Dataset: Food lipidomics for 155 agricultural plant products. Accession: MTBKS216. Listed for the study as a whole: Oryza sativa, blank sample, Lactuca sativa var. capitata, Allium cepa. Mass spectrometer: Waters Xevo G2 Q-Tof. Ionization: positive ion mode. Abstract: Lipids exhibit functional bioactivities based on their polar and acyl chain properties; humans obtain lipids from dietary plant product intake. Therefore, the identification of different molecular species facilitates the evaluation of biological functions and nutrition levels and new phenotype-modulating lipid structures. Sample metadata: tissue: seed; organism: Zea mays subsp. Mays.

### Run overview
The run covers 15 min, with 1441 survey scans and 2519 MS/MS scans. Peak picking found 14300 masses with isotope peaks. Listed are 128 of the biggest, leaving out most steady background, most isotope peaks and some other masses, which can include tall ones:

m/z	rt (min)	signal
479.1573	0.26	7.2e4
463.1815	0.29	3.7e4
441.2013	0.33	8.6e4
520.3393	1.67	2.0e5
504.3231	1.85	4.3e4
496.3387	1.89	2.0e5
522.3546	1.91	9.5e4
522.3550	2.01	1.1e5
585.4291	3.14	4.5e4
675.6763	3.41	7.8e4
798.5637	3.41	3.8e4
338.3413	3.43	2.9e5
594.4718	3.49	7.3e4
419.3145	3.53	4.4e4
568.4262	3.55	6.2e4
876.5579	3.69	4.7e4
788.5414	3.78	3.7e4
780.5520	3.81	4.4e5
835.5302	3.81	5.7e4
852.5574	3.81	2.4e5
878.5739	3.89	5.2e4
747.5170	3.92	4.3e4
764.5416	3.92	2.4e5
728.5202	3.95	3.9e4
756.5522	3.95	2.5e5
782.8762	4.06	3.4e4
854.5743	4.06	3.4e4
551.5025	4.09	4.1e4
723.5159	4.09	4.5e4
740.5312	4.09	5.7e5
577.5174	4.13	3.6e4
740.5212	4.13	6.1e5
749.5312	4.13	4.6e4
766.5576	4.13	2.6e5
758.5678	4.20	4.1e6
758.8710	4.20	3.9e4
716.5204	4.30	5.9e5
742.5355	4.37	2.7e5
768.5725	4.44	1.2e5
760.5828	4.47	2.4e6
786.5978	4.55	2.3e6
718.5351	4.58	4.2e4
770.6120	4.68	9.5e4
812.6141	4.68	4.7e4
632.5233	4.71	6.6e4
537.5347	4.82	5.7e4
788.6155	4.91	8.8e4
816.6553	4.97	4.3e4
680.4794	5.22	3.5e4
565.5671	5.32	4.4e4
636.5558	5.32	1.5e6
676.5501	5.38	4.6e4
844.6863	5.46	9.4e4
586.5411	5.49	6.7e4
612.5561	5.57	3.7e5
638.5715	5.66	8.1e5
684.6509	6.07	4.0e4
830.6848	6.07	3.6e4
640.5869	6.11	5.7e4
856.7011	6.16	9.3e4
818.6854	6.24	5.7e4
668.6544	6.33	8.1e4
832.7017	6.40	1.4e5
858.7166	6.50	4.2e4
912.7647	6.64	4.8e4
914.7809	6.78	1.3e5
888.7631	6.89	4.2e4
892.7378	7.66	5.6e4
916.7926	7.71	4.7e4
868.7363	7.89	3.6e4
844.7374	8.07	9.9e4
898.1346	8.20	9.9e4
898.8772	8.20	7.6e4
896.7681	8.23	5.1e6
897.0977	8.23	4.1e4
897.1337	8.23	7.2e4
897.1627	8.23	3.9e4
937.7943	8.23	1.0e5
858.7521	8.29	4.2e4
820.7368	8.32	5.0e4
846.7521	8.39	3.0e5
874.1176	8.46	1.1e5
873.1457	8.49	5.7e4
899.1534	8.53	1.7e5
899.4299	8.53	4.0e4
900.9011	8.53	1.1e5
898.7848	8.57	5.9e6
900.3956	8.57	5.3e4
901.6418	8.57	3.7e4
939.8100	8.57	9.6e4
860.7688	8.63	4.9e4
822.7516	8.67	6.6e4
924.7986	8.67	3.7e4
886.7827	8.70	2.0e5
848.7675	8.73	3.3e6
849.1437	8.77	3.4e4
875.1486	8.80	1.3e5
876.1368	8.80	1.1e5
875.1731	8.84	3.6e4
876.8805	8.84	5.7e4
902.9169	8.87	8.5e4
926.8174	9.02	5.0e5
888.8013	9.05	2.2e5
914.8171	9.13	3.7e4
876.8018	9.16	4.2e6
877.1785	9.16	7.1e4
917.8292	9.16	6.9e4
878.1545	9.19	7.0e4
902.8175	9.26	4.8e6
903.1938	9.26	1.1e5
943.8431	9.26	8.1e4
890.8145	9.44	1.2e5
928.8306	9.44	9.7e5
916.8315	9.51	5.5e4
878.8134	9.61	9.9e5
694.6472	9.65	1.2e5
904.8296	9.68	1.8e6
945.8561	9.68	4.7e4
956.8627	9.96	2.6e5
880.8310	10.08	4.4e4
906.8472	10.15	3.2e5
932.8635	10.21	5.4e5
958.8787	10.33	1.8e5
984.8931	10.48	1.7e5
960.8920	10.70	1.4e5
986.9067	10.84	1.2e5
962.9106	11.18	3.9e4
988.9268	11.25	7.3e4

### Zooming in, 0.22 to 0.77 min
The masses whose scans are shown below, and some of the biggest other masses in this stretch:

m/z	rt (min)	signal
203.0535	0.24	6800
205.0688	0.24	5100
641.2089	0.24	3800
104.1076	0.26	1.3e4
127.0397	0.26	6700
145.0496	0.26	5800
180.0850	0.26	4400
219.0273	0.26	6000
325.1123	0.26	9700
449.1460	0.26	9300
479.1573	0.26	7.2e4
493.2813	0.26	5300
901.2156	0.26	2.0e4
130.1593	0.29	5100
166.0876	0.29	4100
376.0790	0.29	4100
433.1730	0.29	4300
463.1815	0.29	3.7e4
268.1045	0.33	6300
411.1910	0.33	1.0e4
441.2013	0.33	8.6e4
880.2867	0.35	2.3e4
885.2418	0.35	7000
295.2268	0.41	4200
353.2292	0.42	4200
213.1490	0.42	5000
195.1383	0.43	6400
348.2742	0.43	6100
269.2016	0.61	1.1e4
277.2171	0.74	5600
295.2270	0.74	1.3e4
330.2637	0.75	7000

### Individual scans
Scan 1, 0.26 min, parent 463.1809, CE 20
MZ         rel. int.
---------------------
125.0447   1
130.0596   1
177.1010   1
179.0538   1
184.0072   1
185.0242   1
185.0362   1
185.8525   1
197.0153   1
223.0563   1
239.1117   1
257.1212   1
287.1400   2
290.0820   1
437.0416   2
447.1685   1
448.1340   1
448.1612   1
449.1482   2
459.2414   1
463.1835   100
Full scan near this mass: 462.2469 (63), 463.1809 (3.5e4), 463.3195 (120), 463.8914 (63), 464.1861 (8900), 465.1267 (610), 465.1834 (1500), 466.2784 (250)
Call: Ion formula C24H28N2NaO6+; adduct and structure open. Likely class: Cinnamic acids and derivatives. This ion alone may not settle the call.
Annotated peaks:
  463.1835 = C24H28N2NaO6+ precursor
  448.1612 = C23H25N2NaO6+•
  290.0820 = C18H12NO3+
  257.1212 = C19H15N+•
  223.0563 = C9H12NaO5+
  179.0538 = C6H11O6+
  177.1010 = C8H14N2NaO+
  125.0447 = C3H9O5+

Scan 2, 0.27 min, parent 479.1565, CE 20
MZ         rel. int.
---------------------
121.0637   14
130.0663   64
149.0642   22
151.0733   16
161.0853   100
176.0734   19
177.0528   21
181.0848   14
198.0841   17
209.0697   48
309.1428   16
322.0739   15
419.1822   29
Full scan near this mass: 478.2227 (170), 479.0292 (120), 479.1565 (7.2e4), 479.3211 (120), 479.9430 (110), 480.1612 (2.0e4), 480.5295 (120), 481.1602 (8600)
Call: Best ion formula, uncertain: C24H28KN2O6+. This ion alone may not settle the call.

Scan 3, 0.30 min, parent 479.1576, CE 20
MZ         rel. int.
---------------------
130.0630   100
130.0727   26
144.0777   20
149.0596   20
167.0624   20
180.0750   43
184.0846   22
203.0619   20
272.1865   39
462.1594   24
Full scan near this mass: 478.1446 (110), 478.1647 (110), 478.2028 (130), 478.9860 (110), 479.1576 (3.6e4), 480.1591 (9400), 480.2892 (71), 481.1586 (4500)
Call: Likely Diferuloyl putrescine, COc1cc(C=CC(=O)NCCCCNC(=O)C=Cc2ccc(O)c(OC)c2)ccc1O (C24H28N2O6, [M+K]+). Likely class: Cinnamic acids and derivatives. This ion alone may not settle the call.
Annotated peaks:
  184.0846 = C8H12N2O3+•
  149.0596 = C9H9O2+

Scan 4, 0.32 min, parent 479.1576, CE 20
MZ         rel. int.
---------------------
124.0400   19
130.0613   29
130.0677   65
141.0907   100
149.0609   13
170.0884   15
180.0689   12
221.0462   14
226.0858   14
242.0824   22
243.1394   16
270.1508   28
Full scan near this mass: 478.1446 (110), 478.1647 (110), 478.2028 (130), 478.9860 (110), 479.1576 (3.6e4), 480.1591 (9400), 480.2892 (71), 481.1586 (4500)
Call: Likely Diferuloyl putrescine, COc1cc(C=CC(=O)NCCCCNC(=O)C=Cc2ccc(O)c(OC)c2)ccc1O (C24H28N2O6, [M+K]+). This ion alone may not settle the call.
Annotated peaks:
  270.1508 = C15H23KN2+•
  243.1394 = C16H19O2+
  242.0824 = C14H12NO3+
  226.0858 = C14H12NO2+
  221.0462 = C12H10KN2+
  180.0689 = C12H8N2+•
  141.0907 = C8H13O2+
  124.0400 = C6H6NO2+

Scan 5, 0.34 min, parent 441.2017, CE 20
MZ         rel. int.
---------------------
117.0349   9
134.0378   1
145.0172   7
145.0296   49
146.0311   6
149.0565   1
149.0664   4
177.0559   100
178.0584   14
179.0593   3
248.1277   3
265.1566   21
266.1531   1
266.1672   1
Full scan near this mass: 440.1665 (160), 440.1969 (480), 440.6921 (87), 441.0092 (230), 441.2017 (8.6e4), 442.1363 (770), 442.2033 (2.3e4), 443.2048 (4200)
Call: Ion formula C24H29N2O6+; adduct and structure open. This scan alone may not settle the call.

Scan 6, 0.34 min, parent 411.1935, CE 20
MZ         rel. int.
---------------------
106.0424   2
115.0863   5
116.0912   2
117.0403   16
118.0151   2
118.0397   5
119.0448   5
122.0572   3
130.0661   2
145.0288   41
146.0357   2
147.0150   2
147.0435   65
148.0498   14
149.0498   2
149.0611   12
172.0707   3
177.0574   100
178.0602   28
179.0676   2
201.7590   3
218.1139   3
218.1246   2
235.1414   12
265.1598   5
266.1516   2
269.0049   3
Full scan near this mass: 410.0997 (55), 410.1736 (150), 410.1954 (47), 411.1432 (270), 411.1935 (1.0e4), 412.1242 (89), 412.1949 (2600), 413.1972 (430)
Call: [M+H]+ of C23H26N2O5; best candidate, uncertain: COc1cc(C=CC(=O)NCCCCNC(=O)C=Cc2ccc(O)cc2)ccc1O.
Annotated peaks:
  265.1598 = C19H21O+ (loss of C4H6N2O4)
  177.0574 = C13H7N+•
  147.0435 = C9H7O2+
  145.0288 = C9H5O2+
  115.0863 = C5H11N2O+
Candidates for C23H26N2O5 [M+H]+, with the chance of each:
  COc1cc(C=CC(=O)NCCCCNC(=O)C=Cc2ccc(O)cc2)ccc1O (65%)
  Coumaroyl feruloylputrescine, COc1cc(C=CC(=O)N(CCCCN)C(=O)C=Cc2ccc(O)cc2)ccc1O (7%)
  something else (28%)

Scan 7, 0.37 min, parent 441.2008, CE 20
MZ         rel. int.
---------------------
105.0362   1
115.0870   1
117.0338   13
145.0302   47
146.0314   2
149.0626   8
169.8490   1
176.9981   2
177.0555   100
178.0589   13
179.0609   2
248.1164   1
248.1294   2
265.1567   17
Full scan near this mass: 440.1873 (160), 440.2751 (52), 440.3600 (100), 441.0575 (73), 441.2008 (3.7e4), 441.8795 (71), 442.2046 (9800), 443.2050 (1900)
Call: Likely Diferuloyl putrescine, COc1cc(C=CC(=O)NCCCCNC(=O)C=Cc2ccc(O)c(OC)c2)ccc1O (C24H28N2O6, [M+H]+).
Annotated peaks:
  177.0555 = C10H9O3+ feruloyl acylium
  117.0338 = C8H5O+
Candidates for C24H28N2O6 [M+H]+, with the chance of each:
  Diferuloyl putrescine, COc1cc(C=CC(=O)NCCCCNC(=O)C=Cc2ccc(O)c(OC)c2)ccc1O (85%)
  something else (15%)

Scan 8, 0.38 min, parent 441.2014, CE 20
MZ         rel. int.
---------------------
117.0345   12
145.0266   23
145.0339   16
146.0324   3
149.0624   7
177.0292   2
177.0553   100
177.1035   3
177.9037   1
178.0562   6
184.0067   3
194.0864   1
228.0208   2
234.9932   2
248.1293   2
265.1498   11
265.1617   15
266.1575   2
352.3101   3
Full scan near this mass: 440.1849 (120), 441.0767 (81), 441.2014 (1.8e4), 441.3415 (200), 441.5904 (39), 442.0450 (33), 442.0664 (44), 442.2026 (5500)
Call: Likely Diferuloyl putrescine, COc1cc(C=CC(=O)NCCCCNC(=O)C=Cc2ccc(O)c(OC)c2)ccc1O (C24H28N2O6, [M+H]+). This scan alone may not settle the call.
Annotated peaks:
  177.0553 = C10H9O3+ feruloyl acylium
  117.0345 = C8H5O+
Candidates for C24H28N2O6 [M+H]+, with the chance of each:
  Diferuloyl putrescine, COc1cc(C=CC(=O)NCCCCNC(=O)C=Cc2ccc(O)c(OC)c2)ccc1O (78%)
  something else (22%)

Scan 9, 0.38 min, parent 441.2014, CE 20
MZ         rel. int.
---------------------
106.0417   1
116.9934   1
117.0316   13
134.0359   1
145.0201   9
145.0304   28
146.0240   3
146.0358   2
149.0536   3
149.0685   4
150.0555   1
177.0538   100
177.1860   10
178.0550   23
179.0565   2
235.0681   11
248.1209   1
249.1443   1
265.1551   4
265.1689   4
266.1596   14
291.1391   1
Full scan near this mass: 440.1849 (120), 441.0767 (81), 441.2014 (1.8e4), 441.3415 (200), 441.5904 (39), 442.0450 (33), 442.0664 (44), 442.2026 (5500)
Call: Likely Diferuloyl putrescine, COc1cc(C=CC(=O)NCCCCNC(=O)C=Cc2ccc(O)c(OC)c2)ccc1O (C24H28N2O6, [M+H]+). Likely class: Cinnamic acids and derivatives.
Annotated peaks:
  265.1689 = C18H21N2+ (loss of C6H8O6)
  177.0538 = C10H9O3+ feruloyl acylium
Candidates for C24H28N2O6 [M+H]+, with the chance of each:
  Diferuloyl putrescine, COc1cc(C=CC(=O)NCCCCNC(=O)C=Cc2ccc(O)c(OC)c2)ccc1O (89%)
  something else (11%)

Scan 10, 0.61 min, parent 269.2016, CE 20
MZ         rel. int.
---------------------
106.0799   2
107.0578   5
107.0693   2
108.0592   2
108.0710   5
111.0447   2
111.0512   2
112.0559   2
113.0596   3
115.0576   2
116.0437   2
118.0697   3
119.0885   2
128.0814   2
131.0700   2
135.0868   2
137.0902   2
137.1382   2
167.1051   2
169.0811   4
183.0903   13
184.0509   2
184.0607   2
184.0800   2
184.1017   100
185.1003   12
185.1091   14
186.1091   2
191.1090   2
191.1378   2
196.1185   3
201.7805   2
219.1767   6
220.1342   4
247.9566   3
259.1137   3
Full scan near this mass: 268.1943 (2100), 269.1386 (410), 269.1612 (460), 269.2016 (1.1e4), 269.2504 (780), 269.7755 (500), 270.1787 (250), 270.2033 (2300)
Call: Ion formula C18H25N2+; adduct and structure open. This scan alone may not settle the call. Some main peaks are unassigned, so the spectrum may be mixed.

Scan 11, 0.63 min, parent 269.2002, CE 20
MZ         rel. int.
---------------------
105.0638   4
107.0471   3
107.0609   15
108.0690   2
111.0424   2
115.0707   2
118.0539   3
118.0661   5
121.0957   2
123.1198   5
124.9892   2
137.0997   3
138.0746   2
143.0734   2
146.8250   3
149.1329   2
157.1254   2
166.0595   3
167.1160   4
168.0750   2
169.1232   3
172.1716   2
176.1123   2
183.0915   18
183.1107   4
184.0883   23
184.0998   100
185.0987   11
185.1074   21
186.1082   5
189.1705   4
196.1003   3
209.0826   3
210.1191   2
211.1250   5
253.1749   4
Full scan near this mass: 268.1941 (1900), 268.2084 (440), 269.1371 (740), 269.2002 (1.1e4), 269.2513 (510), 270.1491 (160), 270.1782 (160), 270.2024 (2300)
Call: Likely 6PPD, CC(C)CC(C)Nc1ccc(Nc2ccccc2)cc1 (C18H24N2, [M+H]+).
Annotated peaks:
  185.1074 = C12H13N2+ (loss of C6H12)
  184.0998 = C12H12N2+•
  183.0915 = C12H11N2+ (loss of C6H14)
  118.0661 = C8H8N+ (loss of C10H17N)
  107.0609 = C6H7N2+ (loss of C12H18)
Candidates for C18H24N2 [M+H]+, with the chance of each:
  6PPD, CC(C)CC(C)Nc1ccc(Nc2ccccc2)cc1 (74%)
  4-N-hexan-2-yl-1-N-phenylbenzene-1,4-diamine, CCCCC(C)Nc1ccc(Nc2ccccc2)cc1 (4%)
  something else (22%)

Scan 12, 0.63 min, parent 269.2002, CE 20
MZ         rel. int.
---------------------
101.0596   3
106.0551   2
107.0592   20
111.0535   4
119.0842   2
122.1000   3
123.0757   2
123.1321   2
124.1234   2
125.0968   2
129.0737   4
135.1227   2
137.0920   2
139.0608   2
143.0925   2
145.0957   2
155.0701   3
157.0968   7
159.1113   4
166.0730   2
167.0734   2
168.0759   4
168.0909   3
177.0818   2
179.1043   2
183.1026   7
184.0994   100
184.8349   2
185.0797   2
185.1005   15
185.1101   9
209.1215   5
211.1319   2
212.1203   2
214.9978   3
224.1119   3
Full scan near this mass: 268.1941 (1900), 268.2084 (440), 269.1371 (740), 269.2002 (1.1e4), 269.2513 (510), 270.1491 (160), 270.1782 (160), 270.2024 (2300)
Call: [M+H]+ of C18H24N2: 6PPD, CC(C)CC(C)Nc1ccc(Nc2ccccc2)cc1. This scan alone may not settle the call.
Annotated peaks:
  184.0994 = C12H12N2+•
Candidates for C18H24N2 [M+H]+, with the chance of each:
  6PPD, CC(C)CC(C)Nc1ccc(Nc2ccccc2)cc1 (93%)
  something else (7%)

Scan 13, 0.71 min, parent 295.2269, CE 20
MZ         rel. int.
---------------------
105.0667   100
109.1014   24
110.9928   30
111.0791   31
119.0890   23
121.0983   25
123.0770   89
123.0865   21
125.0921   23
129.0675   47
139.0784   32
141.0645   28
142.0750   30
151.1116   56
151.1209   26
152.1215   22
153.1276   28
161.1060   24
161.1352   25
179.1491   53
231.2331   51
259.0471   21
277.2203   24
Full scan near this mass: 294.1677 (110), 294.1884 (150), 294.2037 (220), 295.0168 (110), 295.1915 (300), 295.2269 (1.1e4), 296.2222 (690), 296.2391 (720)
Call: Best ion formula, uncertain: C18H31O3+. Some main peaks are unassigned, so the spectrum may be mixed.

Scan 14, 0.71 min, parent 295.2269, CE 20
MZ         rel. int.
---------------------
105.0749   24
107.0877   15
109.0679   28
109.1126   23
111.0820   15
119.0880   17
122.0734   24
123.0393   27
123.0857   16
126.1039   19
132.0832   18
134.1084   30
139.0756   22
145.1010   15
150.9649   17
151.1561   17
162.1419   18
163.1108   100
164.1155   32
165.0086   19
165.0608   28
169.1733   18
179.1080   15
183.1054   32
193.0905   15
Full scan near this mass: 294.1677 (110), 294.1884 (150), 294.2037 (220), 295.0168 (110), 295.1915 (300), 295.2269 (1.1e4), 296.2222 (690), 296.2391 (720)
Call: Best ion formula, uncertain: C18H31O3+. Some main peaks are unassigned, so the spectrum may be mixed.

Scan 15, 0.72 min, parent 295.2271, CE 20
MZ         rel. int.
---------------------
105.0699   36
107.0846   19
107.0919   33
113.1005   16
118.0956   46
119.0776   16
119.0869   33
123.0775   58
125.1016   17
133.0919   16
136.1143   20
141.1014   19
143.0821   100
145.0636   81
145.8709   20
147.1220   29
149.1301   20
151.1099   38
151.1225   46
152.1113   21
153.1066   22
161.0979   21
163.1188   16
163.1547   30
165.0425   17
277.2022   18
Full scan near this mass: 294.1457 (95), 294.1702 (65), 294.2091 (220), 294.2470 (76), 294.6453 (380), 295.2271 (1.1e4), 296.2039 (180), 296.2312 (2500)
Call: Best ion formula, uncertain: C18H31O3+. This scan alone may not settle the call. Some main peaks are unassigned, so the spectrum may be mixed.

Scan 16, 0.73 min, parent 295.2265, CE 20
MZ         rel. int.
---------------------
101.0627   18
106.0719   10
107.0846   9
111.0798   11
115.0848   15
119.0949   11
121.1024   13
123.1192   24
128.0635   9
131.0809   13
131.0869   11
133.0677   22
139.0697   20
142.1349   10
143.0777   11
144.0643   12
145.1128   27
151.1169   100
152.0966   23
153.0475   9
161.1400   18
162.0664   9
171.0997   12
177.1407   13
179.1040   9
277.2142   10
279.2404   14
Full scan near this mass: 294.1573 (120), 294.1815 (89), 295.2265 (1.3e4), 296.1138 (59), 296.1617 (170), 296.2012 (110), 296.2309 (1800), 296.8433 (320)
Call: Best ion formula, uncertain: C18H31O3+. Some main peaks are unassigned, so the spectrum may be mixed.

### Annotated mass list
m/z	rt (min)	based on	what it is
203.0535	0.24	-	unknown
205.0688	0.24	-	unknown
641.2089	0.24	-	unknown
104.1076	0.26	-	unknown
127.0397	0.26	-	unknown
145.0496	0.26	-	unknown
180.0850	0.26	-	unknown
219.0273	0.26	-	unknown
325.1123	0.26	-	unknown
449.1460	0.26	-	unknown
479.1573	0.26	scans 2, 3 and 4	likely Diferuloyl putrescine, C24H28N2O6 [M+K]+
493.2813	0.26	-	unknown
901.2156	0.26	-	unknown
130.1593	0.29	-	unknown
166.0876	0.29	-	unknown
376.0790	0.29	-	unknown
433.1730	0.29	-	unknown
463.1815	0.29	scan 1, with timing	probably [M+Na]+ of the molecule that gives 441.2013 (likely Diferuloyl putrescine)
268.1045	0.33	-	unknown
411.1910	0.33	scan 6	tentatively COc1cc(C=CC(=O)NCCCCNC(=O)C=Cc2ccc(O)cc2)ccc1O, C23H26N2O5 [M+H]+
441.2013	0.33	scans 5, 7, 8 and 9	likely Diferuloyl putrescine, C24H28N2O6 [M+H]+
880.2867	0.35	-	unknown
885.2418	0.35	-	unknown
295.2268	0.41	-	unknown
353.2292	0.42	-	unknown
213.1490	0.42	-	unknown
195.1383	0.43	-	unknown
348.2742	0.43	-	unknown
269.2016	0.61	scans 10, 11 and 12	likely 6PPD, C18H24N2 [M+H]+, usually a lab contaminant
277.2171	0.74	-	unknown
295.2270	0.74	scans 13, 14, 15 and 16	tentatively C18H31O3+ (the spectrum may be mixed)
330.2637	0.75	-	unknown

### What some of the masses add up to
- At 0.33 min, 2 masses probably come from one molecule, likely Diferuloyl putrescine (C24H28N2O6): 441.2013 [M+H]+ and 463.1815 [M+Na]+.